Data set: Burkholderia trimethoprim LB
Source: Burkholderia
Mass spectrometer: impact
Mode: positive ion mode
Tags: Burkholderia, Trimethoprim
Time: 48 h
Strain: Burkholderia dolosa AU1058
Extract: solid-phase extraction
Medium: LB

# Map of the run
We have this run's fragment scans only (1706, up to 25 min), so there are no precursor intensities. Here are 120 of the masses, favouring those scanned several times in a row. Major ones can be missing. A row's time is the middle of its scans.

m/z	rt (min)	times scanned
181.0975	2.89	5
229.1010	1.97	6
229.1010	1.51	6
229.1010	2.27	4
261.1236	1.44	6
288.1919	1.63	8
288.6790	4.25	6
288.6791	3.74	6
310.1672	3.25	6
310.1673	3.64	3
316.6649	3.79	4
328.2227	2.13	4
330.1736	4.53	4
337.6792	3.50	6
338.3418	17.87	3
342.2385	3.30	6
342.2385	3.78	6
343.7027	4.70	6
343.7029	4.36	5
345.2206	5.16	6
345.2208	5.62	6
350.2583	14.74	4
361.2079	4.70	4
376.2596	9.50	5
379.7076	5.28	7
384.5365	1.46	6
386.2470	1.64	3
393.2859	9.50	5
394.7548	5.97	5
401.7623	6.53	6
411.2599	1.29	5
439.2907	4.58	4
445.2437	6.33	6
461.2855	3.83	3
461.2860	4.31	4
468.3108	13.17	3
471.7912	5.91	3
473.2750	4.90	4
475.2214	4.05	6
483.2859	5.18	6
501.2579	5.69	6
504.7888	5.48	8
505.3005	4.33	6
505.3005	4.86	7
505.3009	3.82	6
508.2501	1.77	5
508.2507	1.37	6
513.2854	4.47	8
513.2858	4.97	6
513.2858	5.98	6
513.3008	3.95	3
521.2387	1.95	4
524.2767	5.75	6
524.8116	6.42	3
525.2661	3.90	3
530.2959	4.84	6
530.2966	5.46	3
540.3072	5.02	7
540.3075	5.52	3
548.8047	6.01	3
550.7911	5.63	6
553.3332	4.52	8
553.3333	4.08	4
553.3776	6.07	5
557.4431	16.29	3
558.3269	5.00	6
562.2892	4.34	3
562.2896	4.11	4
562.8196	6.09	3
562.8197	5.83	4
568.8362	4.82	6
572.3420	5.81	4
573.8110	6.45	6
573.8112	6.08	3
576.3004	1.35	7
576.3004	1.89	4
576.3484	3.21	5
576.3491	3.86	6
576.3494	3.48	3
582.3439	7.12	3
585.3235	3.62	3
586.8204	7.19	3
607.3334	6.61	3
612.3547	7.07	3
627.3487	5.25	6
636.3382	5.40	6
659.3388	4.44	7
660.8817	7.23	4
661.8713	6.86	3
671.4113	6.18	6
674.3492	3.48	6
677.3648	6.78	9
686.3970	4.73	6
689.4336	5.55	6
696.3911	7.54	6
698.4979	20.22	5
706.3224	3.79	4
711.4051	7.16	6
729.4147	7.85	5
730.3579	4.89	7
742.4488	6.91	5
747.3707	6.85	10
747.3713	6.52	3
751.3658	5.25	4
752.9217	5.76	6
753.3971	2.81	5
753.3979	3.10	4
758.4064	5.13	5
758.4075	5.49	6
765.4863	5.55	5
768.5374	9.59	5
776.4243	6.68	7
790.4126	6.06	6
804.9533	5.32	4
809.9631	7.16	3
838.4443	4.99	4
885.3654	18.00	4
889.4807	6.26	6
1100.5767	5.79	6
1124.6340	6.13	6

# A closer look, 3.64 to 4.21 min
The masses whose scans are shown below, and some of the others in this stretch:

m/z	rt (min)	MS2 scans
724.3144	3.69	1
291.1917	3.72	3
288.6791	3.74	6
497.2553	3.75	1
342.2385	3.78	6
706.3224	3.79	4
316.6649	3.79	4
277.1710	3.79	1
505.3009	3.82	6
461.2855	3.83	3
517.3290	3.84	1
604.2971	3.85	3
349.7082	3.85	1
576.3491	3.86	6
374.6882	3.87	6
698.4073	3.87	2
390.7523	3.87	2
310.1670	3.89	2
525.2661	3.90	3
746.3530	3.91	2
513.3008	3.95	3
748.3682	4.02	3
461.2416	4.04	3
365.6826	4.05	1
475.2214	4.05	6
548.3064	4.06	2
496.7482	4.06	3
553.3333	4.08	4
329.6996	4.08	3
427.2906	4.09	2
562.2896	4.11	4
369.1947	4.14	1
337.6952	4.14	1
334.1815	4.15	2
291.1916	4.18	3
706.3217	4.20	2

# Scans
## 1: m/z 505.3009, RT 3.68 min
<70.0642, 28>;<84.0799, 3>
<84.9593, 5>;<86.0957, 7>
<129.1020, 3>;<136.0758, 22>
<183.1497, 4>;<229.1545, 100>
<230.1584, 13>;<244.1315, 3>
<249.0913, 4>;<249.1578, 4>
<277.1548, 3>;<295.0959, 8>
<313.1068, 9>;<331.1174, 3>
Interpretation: [M+H]+ of C26H40N4O6; a weak lead is CCC(C)C(NC(=O)C1CCCN1C(=O)C(NC(=O)C(N)Cc1ccc(O)cc1)C(C)CC)C(=O)O or something close to it. Confidence 0.53.
Annotated peaks: 136.0758 = C8H10NO+ | 86.0957 = C5H12N+

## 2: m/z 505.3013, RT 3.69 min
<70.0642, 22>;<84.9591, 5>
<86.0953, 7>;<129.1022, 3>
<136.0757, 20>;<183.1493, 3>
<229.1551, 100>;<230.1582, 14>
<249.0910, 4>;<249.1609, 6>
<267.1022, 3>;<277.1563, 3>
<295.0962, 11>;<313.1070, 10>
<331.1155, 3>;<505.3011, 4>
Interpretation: [M+H]+ of C26H40N4O6; a weak lead is CCC(C)C(NC(=O)C1CCCN1C(=O)C(NC(=O)C(N)Cc1ccc(O)cc1)C(C)CC)C(=O)O or something close to it. Confidence 0.53.
Annotated peaks: 505.3011 = C26H41N4O6+ (precursor) | 249.1609 = C14H21N2O2+ | 136.0757 = C8H10NO+

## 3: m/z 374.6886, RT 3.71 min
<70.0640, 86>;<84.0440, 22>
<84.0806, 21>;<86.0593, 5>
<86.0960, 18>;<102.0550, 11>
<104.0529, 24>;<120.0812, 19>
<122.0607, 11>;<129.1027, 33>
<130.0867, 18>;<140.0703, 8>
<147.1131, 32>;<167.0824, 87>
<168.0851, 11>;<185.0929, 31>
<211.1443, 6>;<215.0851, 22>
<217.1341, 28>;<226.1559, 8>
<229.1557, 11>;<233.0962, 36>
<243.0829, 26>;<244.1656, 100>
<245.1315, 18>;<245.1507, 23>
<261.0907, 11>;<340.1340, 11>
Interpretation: By mass alone: 167.0824 C8H11N2O2+, 147.1131 C6H15N2O2+, 130.0867 C6H12NO2+, 129.1027 C6H13N2O+, 122.0607 C7H8NO+, 102.0550 C4H8NO2+, 86.0960 C5H12N+, 84.0806 C5H10N+, 84.0440 C4H6NO+. No formula scored well. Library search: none.

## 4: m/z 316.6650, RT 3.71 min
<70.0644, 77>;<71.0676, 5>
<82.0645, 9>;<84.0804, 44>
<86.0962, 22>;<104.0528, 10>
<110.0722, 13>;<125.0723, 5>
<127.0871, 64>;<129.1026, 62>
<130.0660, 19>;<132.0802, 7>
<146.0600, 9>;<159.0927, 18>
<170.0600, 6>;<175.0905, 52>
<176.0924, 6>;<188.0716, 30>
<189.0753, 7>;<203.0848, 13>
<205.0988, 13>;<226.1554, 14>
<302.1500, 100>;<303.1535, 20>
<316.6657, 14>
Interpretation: By mass alone: 86.0962 C5H12N+, 84.0804 C5H10N+. No formula scored well. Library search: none.

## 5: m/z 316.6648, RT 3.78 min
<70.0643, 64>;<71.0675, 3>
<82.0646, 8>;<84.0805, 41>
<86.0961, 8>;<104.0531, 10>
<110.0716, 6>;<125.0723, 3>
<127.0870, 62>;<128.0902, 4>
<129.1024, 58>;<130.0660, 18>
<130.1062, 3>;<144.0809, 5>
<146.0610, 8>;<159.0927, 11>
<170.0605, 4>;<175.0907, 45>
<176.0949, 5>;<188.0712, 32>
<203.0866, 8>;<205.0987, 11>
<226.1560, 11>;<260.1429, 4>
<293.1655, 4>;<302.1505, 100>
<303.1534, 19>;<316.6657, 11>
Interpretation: By mass alone: 110.0716 C5H8N3+, 86.0961 C5H12N+, 84.0805 C5H10N+. No formula scored well. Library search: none.

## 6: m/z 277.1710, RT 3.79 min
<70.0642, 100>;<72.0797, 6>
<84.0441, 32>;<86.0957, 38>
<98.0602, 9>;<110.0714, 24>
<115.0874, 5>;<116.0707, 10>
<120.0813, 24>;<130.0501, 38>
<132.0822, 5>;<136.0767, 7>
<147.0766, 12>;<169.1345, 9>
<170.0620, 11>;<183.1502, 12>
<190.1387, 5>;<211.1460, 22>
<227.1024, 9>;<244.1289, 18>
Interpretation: By mass alone: 169.1345 C9H17N2O+, 116.0707 C5H10NO2+, 115.0874 C5H11N2O+, 98.0602 C5H8NO+. No formula scored well. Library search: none.

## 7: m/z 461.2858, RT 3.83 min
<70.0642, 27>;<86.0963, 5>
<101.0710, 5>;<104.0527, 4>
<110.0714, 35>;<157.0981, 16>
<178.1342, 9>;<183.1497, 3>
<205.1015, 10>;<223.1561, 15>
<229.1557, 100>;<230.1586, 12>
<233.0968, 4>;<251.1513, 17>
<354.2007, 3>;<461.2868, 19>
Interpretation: By mass alone: 110.0714 C5H8N3+, 101.0710 C4H9N2O+, 86.0963 C5H12N+. No formula scored well. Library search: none.

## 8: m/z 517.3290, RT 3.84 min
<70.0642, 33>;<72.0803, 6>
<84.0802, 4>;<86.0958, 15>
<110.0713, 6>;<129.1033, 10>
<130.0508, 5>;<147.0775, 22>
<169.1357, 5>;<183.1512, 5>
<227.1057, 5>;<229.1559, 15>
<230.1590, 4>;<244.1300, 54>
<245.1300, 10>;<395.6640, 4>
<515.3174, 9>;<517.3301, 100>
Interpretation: By mass alone: 130.0508 C5H8NO3+, 110.0713 C5H8N3+, 72.0803 C4H10N+. No formula scored well. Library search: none.

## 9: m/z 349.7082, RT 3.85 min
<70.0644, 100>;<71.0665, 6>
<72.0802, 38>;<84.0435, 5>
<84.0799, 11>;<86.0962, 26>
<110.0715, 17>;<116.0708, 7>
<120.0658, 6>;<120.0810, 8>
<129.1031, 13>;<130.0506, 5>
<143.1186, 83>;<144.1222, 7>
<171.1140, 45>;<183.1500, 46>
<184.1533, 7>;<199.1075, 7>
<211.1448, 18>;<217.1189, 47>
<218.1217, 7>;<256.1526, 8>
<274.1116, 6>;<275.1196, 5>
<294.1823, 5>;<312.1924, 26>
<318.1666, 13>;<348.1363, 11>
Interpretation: By mass alone: 143.1186 C7H15N2O+, 129.1031 C6H13N2O+, 116.0708 C5H10NO2+, 110.0715 C5H8N3+, 86.0962 C5H12N+. No formula scored well. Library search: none.

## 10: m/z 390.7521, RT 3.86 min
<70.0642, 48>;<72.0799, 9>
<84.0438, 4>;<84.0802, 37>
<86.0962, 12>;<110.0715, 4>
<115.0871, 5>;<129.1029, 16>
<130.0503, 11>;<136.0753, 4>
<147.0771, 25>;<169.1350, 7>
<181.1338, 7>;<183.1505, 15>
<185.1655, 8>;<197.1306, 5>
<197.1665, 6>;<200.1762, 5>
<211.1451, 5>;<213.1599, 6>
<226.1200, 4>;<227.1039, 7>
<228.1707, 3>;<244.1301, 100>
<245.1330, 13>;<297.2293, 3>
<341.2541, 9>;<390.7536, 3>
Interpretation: By mass alone: 147.0771 C5H11N2O3+, 130.0503 C5H8NO3+, 129.1029 C6H13N2O+, 115.0871 C5H11N2O+, 86.0962 C5H12N+. No formula scored well. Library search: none.

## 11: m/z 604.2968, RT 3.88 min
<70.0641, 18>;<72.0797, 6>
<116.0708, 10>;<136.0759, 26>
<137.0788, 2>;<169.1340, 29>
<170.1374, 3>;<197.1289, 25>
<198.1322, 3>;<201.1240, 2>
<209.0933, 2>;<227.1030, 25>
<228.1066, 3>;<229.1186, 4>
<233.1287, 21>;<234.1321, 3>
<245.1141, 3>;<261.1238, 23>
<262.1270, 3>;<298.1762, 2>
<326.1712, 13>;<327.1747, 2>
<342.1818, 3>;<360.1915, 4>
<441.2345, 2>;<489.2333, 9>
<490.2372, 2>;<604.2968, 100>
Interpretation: [M+H]+ of C29H41N5O9; probably beta-casochemotide-1, CC(C)C(NC(=O)C1CCCN1C(=O)C(N)Cc1ccc(O)cc1)C(=O)NC(CCC(=O)O)C(=O)N1CCCC1C(=O)O or a near isomer. Confidence 0.77.
Annotated peaks: 604.2968 = C29H42N5O9+ (precursor) | 441.2345 = C20H33N4O7+ | 360.1915 = C19H26N3O4+ | 342.1818 = C19H24N3O3+ | 326.1712 = C15H24N3O5+ | 298.1762 = C14H24N3O4+ | 261.1238 = C14H17N2O3+ | 245.1141 = C10H17N2O5+ | 233.1287 = C13H17N2O2+ | 229.1186 = C10H17N2O4+ | 227.1030 = C10H15N2O4+ | 209.0933 = C10H13N2O3+ | 201.1240 = C9H17N2O3+ | 197.1289 = C10H17N2O2+ | 169.1340 = C9H17N2O+ | 136.0759 = C8H10NO+ | 116.0708 = C5H10NO2+

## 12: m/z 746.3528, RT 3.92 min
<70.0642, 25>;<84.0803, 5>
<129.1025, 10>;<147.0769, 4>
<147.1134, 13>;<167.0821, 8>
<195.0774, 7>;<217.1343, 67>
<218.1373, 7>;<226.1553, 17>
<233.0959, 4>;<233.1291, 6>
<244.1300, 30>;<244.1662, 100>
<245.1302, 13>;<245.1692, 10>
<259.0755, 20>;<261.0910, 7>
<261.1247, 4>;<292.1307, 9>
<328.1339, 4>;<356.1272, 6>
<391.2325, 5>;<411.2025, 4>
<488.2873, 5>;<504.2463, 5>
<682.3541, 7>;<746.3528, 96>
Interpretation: Likely formula C35H51N7O9S ([M+H]+, ion C35H52N7O9S+). Confidence 0.87.
Chance of each structure for C35H51N7O9S [M+H]+: 0.20 CS(=O)CCC(NC(=O)C1CCC(=O)N1)C(=O)N1CCCC1C(=O)NC(Cc1ccccc1)C(=O)N1CCCC1C(=O)NC(CCCCN)C(=O)O (in silico) | 0.80 not listed
Annotated peaks: 746.3528 = C35H52N7O9S+ (precursor) | 244.1662 = C11H22N3O3+ | 244.1300 = C10H18N3O4+ | 233.1291 = C13H17N2O2+ | 226.1553 = C11H20N3O2+ | 217.1343 = C13H17N2O+ | 195.0774 = C9H11N2O3+ | 167.0821 = C8H11N2O2+ | 147.1134 = C6H15N2O2+ | 147.0769 = C5H11N2O3+ | 129.1025 = C6H13N2O+ | 84.0803 = C5H10N+

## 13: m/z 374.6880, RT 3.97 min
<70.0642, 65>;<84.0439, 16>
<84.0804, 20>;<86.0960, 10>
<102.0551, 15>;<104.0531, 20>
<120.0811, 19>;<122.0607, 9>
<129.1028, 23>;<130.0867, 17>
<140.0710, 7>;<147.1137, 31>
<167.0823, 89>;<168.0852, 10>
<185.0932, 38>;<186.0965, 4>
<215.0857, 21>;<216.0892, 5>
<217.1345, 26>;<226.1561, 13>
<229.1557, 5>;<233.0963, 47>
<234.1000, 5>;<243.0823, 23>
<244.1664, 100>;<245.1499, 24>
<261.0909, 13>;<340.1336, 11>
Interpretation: By mass alone: 167.0823 C8H11N2O2+, 147.1137 C6H15N2O2+, 140.0710 C7H10NO2+, 130.0867 C6H12NO2+, 129.1028 C6H13N2O+, 122.0607 C7H8NO+, 102.0551 C4H8NO2+, 86.0960 C5H12N+, 84.0804 C5H10N+, 84.0439 C4H6NO+. No formula scored well. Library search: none.

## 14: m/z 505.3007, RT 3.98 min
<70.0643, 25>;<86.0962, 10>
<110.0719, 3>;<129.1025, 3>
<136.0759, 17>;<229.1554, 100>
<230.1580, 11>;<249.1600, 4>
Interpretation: [M+H]+ of C26H40N4O6; a weak lead is CCC(C)C(NC(=O)C1CCCN1C(=O)C(NC(=O)C(N)Cc1ccc(O)cc1)C(C)CC)C(=O)O or something close to it. Confidence 0.53.
Annotated peaks: 136.0759 = C8H10NO+ | 86.0962 = C5H12N+

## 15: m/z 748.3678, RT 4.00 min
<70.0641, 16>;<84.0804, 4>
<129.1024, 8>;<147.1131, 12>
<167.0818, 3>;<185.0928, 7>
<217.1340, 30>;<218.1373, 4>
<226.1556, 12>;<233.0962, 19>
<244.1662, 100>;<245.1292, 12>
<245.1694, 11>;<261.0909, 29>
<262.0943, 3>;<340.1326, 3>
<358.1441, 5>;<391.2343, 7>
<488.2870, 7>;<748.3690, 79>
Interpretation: [M+H]+ of C35H53N7O9S; probably CSCCC(NC(=O)C(N)CCC(=O)O)C(=O)N1CCCC1C(=O)NC(Cc1ccccc1)C(=O)N1CCCC1C(=O)NC(CCCCN)C(=O)O or a near isomer. Confidence 0.77. Class: Polypeptides.
Annotated peaks: 748.3690 = C35H54N7O9S+ (precursor) | 245.1292 = C14H17N2O2+ | 244.1662 = C11H22N3O3+ | 226.1556 = C11H20N3O2+ | 217.1340 = C13H17N2O+ | 185.0928 = C8H13N2O3+ | 147.1131 = C6H15N2O2+ | 129.1024 = C6H13N2O+

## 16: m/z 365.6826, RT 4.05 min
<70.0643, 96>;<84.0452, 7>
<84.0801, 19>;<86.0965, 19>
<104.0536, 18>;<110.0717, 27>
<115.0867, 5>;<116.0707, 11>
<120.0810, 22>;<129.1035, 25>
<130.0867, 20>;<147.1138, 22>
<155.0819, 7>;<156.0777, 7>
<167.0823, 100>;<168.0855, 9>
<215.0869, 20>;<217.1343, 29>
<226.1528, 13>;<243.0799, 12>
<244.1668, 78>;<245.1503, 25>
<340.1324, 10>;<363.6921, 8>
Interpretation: By mass alone: 155.0819 C7H11N2O2+, 130.0867 C6H12NO2+, 116.0707 C5H10NO2+, 115.0867 C5H11N2O+, 110.0717 C5H8N3+, 86.0965 C5H12N+, 84.0452 C4H6NO+. No formula scored well. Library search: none.

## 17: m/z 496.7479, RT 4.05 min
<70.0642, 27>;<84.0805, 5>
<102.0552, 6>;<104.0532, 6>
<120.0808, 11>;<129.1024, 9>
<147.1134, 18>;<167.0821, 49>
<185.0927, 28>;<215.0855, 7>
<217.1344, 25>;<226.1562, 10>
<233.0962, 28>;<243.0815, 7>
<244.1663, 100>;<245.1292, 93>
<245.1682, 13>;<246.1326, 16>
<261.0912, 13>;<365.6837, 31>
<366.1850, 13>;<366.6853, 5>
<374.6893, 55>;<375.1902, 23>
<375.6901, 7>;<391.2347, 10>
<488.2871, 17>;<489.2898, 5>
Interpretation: By mass alone: 167.0821 C8H11N2O2+, 147.1134 C6H15N2O2+, 129.1024 C6H13N2O+, 102.0552 C4H8NO2+, 84.0805 C5H10N+. No formula scored well. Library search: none.

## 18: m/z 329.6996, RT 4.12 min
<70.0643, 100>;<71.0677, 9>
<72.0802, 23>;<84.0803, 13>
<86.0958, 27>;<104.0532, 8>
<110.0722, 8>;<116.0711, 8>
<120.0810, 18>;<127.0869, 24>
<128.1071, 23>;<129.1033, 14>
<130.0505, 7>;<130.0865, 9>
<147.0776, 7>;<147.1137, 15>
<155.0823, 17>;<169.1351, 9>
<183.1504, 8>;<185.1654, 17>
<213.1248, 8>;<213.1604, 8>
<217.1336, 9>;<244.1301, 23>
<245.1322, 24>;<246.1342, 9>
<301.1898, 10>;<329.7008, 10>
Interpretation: By mass alone: 128.1071 C7H14NO+, 127.0869 C6H11N2O+, 116.0711 C5H10NO2+, 84.0803 C5H10N+. No formula scored well. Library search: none.

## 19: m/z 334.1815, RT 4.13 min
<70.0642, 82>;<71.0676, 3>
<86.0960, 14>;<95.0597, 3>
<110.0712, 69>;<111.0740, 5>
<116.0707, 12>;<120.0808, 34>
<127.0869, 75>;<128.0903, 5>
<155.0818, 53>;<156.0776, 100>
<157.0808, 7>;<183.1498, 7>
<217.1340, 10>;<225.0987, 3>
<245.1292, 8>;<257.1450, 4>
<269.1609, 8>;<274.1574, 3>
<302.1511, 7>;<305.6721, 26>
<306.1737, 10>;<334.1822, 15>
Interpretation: By mass alone: 155.0818 C7H11N2O2+, 127.0869 C6H11N2O+, 116.0707 C5H10NO2+, 110.0712 C5H8N3+, 86.0960 C5H12N+. No formula scored well. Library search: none.

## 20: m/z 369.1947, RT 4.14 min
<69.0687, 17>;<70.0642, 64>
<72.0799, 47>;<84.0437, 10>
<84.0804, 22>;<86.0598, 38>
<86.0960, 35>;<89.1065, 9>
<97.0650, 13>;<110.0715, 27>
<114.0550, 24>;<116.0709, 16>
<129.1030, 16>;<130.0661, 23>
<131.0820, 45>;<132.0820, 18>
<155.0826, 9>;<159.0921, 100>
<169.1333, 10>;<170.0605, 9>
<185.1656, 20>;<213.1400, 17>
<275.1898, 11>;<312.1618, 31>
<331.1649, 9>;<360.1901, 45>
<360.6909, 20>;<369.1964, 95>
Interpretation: By mass alone: 159.0921 C10H11N2+, 131.0820 C5H11N2O2+, 130.0661 C9H8N+, 129.1030 C6H13N2O+, 116.0709 C5H10NO2+, 114.0550 C5H8NO2+, 110.0715 C5H8N3+, 97.0650 C6H9O+, 86.0960 C5H12N+, 86.0598 C4H8NO+, 84.0804 C5H10N+. No formula scored well. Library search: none.

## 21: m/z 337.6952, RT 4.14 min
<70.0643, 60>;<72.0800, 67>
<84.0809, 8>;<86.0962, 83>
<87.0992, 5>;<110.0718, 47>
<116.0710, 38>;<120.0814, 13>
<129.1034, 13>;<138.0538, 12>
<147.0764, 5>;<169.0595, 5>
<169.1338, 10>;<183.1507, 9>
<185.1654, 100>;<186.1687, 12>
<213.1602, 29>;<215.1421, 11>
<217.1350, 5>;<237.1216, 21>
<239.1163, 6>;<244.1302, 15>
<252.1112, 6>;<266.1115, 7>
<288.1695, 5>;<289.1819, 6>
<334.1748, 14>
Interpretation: By mass alone: 116.0710 C5H10NO2+, 110.0718 C5H8N3+, 86.0962 C5H12N+, 84.0809 C5H10N+. No formula scored well. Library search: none.

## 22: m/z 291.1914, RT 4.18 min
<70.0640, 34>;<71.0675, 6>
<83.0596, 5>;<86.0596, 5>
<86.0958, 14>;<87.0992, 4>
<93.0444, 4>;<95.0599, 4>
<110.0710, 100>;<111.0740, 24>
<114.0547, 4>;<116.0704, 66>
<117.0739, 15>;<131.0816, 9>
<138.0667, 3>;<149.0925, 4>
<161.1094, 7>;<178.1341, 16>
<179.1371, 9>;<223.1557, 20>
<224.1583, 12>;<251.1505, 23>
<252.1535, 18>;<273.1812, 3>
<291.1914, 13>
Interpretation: Best ion formula, uncertain: C13H27N2O5+. Much of the strong signal is not assigned to this ion.

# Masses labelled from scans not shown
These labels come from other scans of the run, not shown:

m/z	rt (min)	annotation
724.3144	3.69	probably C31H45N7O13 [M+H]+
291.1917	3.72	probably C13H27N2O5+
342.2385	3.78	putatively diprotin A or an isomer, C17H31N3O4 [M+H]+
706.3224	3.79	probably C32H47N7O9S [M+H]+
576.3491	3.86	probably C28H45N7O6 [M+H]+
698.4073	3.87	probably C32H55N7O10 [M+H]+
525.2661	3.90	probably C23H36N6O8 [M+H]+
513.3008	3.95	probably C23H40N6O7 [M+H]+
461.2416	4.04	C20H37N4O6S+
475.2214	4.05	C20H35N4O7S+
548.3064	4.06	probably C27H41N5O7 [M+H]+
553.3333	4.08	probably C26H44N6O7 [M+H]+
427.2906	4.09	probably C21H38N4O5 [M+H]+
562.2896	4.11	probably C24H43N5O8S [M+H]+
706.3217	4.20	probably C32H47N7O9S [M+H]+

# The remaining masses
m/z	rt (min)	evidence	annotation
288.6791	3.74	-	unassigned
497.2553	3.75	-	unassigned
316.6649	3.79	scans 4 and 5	unassigned
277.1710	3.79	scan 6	unassigned
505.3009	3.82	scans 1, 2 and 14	tentatively CCC(C)C(NC(=O)C1CCCN1C(=O)C(NC(=O)C(N)Cc1ccc(O)cc1)C(C)CC)C(=O)O or an isomer, C26H40N4O6 [M+H]+
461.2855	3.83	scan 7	unassigned
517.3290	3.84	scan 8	unassigned
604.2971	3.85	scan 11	likely beta-casochemotide-1 or an isomer, C29H41N5O9 [M+H]+
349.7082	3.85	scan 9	unassigned
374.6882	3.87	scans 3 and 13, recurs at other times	unassigned (perhaps background, or a peak's tail)
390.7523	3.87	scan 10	unassigned
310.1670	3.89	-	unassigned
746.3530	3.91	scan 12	probably C35H51N7O9S [M+H]+
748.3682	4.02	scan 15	likely CSCCC(NC(=O)C(N)CCC(=O)O)C(=O)N1CCCC1C(=O)NC(Cc1ccccc1)C(=O)N1CCCC1C(=O)NC(CCCCN)C(=O)O or an isomer, C35H53N7O9S [M+H]+
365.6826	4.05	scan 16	unassigned
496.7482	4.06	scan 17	unassigned
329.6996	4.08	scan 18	unassigned
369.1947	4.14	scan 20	unassigned
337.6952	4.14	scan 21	unassigned
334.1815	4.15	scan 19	unassigned
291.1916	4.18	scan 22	tentatively C13H27N2O5+ (the spectrum may be mixed)